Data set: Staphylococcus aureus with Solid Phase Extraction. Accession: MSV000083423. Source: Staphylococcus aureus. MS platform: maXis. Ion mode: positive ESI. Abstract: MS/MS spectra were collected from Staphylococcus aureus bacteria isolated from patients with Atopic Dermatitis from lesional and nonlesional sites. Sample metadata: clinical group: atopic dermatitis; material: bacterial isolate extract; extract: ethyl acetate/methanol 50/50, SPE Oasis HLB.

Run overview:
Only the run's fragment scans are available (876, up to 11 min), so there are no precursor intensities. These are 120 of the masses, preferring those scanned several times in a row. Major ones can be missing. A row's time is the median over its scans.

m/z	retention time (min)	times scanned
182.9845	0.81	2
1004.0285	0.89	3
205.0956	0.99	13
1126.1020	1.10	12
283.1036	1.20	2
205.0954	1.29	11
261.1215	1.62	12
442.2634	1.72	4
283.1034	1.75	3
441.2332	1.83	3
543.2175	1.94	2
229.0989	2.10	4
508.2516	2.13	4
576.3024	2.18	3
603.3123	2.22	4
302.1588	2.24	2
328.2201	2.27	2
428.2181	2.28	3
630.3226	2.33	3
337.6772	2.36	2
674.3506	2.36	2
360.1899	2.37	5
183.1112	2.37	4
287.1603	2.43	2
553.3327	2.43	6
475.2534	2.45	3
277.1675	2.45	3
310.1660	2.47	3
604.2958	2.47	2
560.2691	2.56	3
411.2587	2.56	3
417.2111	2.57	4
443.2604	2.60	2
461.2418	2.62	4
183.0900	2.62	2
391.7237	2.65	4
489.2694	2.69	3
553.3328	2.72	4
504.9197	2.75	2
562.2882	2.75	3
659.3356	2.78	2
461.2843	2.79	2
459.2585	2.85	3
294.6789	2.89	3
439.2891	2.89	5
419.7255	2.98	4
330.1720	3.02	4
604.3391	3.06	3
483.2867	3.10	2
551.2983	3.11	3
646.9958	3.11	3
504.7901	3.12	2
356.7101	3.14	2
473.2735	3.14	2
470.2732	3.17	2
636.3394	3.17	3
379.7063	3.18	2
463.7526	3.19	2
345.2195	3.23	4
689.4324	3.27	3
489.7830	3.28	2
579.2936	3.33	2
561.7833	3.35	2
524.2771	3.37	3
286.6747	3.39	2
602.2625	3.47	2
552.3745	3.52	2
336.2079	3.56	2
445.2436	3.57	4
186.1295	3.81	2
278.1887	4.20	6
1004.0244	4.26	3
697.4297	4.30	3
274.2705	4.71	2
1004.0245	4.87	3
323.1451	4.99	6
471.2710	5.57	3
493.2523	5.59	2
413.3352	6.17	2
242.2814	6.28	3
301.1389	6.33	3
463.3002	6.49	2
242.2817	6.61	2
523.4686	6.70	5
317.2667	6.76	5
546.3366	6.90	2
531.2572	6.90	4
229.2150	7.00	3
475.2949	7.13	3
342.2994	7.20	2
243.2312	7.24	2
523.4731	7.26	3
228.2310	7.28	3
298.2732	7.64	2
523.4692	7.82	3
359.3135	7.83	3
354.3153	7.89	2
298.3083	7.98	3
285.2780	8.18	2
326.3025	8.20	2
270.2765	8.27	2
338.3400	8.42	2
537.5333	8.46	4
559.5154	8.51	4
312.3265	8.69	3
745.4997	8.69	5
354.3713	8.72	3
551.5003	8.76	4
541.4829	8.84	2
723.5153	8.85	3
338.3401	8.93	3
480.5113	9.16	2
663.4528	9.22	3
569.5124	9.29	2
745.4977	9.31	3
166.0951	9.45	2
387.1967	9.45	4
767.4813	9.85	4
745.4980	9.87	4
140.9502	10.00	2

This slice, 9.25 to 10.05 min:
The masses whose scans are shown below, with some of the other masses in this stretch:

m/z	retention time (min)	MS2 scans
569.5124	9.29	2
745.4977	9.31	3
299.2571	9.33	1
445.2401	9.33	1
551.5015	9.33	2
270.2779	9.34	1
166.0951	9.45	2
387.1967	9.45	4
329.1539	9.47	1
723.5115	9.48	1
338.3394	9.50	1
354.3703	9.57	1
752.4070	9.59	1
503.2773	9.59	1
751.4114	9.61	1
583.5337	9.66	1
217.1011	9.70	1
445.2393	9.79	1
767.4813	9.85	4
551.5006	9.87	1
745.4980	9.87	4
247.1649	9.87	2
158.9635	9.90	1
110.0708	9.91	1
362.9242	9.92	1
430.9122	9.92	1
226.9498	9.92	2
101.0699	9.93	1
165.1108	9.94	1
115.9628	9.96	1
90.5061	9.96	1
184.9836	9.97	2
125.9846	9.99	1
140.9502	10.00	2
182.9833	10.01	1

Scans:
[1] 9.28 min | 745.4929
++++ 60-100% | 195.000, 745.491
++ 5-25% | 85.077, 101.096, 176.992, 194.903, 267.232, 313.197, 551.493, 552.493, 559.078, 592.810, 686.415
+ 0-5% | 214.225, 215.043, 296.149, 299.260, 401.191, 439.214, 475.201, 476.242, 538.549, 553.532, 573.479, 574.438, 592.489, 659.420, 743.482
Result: C38H75NaO10P+; most likely C38H75O10P as [M+Na]+. No structure assigned. (p = 0.89). Class: Glycerophospholipids.
Assigned peaks: 101.096 = C6H13O+; 176.992 = C3H7NaO5P+; 215.043 = C7H13NaO4P+; 267.232 = C17H31O2+; 299.260 = C18H35O3+; 475.201 = C20H37NaO9P+; 553.532 = C37H70NaO+ loss of CH5O9P; 745.491 = precursor

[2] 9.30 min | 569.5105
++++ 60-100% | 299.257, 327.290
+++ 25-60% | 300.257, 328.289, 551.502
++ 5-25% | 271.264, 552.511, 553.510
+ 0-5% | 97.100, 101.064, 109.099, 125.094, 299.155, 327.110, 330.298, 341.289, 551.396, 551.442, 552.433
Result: Ion formula probably C35H69O5+.
Assigned peaks: 271.264 = C17H35O2+; 299.257 = C18H35O3+; 327.290 = C20H39O3+; 551.502 = C35H67O4+ loss of H2O

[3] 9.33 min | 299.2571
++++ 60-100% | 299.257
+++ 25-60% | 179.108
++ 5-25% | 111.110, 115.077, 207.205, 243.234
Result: Ion formula probably C18H35O3+. This scan alone may not settle the call.

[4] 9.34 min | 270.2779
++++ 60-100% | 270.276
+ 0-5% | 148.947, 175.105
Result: Ion formula probably C17H36NO+. This scan alone may not settle the call.

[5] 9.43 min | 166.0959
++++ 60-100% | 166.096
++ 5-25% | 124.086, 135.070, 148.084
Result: Ion formula probably C8H12N3O+. This scan alone may not settle the call.

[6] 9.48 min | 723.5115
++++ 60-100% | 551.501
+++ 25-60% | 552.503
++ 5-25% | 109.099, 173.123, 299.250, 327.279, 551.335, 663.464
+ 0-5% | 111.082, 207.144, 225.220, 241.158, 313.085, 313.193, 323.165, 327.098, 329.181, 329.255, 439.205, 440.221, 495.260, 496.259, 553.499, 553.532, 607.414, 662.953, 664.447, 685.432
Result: C38H76O10P+; most likely C38H75O10P as [M+H]+. No structure assigned. (p = 0.89). Class: Glycerophospholipids.
Assigned peaks: 109.099 = C8H13+; 439.205 = C19H36O9P+; 551.335 = C27H52O9P+ loss of C11H24O; 551.501 = C35H67O4+ loss of C3H9O6P; 607.414 = C35H60O6P+; 663.464 = C35H68O9P+ loss of C3H8O

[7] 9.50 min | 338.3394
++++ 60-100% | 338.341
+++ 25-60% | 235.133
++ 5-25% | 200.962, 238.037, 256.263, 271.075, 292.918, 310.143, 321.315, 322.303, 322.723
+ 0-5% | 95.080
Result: Ion formula C22H44NO+; adduct and structure open. This scan alone may not settle the call.

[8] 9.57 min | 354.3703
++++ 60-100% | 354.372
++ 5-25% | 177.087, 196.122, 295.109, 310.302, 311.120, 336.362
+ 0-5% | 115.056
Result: Ion formula probably C23H48NO+. This scan alone may not settle the call.

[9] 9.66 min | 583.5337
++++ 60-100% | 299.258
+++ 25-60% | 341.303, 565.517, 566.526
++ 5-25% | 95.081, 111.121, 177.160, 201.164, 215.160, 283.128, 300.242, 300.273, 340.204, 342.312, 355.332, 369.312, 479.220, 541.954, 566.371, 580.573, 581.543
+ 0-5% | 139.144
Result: Ion formula probably C36H71O5+.
Assigned peaks: 201.164 = C15H21+; 299.258 = C18H35O3+; 341.303 = C21H41O3+; 565.517 = C36H69O4+ loss of H2O

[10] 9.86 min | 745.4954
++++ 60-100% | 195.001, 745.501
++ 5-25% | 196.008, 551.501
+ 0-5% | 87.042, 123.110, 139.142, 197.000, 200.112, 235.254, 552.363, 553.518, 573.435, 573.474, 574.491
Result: C38H75NaO10P+; most likely C38H75O10P as [M+Na]+. No structure assigned. (p = 0.87). Class: Glycerophospholipids.
Assigned peaks: 195.001 = C3H9NaO6P+; 745.501 = precursor

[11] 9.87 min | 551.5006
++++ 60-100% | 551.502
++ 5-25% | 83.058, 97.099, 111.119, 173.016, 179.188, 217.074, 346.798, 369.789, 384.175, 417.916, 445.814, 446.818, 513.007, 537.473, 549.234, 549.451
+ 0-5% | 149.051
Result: Ion formula probably C35H67O4+. This scan alone may not settle the call.

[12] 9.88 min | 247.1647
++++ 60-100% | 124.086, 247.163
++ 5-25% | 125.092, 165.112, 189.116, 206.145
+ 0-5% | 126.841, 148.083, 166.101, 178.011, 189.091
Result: Ion formula C12H19N6+; adduct and structure open. This scan alone may not settle the call. (p = 0.93).
Assigned peaks: 124.086 = C6H10N3+ loss of C6H9N3; 165.112 = C8H13N4+ loss of C4H6N2; 247.163 = precursor

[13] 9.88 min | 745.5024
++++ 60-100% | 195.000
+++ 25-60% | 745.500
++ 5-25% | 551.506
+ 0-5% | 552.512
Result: C38H75NaO10P+; most likely C38H75O10P as [M+Na]+. No structure assigned. (p = 0.95). Class: Glycerophospholipids.
Assigned peaks: 551.506 = C35H67O4+ loss of C3H8NaO6P; 745.500 = precursor

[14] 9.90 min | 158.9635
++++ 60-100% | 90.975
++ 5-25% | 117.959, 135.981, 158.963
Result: Likely salt cluster ion. (p = 0.80)

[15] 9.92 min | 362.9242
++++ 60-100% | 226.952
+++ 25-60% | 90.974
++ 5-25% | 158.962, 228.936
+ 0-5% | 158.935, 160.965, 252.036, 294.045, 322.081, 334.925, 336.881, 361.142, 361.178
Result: Likely salt cluster ion. (p = 0.80)

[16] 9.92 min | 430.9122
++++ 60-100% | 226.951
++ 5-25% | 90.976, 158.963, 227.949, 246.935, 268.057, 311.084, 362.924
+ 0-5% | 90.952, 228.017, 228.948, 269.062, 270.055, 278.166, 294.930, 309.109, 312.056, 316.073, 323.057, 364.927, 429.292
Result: Likely salt cluster ion. (p = 0.80)

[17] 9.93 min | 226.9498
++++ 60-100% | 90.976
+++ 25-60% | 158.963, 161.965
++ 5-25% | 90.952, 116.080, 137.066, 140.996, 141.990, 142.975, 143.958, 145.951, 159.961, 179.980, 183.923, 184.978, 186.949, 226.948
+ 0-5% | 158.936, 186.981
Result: Likely salt cluster ion. (p = 0.80)

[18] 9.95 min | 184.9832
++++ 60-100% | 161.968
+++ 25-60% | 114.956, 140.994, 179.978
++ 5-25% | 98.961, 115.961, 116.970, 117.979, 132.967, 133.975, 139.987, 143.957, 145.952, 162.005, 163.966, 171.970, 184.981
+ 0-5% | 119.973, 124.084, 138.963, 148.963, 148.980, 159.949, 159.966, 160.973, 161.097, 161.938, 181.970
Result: Likely inorganic or metal-containing ion. (p = 0.80)

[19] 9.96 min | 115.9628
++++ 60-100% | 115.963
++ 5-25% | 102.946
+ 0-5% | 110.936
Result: Likely inorganic or metal-containing ion. This scan alone may not settle the call. (p = 0.78)

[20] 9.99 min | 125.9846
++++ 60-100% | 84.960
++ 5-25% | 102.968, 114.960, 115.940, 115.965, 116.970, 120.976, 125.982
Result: Likely inorganic or metal-containing ion. (p = 0.80)

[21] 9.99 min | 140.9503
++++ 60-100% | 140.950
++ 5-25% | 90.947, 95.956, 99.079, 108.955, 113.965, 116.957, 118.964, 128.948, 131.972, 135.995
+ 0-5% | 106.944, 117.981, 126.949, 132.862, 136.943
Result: Likely inorganic or metal-containing ion. This scan alone may not settle the call. (p = 0.75)

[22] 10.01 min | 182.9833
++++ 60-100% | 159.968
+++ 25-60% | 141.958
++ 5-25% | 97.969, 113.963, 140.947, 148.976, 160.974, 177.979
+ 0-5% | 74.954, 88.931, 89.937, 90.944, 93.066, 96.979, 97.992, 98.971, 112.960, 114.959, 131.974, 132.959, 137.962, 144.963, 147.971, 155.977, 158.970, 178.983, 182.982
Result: Likely inorganic or metal-containing ion. (p = 0.80)

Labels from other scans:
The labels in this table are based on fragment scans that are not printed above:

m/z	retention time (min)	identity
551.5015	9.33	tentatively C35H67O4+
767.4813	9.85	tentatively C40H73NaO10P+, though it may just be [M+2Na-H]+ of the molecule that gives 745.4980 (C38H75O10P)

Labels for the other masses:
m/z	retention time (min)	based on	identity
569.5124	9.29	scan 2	tentatively C35H69O5+
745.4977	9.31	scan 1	probably C38H75O10P [M+Na]+
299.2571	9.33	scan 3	tentatively C18H35O3+
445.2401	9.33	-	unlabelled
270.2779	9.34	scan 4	tentatively C17H36NO+
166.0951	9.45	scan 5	tentatively C8H12N3O+
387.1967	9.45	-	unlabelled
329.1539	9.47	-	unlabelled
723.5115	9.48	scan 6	probably C38H75O10P [M+H]+
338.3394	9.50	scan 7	probably C22H44NO+
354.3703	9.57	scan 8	tentatively C23H48NO+
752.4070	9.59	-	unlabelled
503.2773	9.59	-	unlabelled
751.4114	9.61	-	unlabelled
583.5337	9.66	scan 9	tentatively C36H71O5+
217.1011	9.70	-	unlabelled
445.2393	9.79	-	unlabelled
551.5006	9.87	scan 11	tentatively C35H67O4+
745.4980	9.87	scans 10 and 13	probably C38H75O10P [M+Na]+
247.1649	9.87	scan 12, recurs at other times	probably C12H19N6+ (perhaps background, or a peak's tail)
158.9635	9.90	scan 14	probably a salt cluster ion
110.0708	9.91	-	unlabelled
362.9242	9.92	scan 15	probably a salt cluster ion
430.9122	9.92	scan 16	probably a salt cluster ion
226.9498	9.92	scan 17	probably a salt cluster ion
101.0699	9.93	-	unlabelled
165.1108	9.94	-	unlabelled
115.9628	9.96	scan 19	probably an inorganic or metal-containing ion
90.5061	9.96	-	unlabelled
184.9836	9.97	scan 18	probably an inorganic or metal-containing ion
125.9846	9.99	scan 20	probably an inorganic or metal-containing ion
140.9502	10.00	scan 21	probably an inorganic or metal-containing ion
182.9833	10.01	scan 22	probably an inorganic or metal-containing ion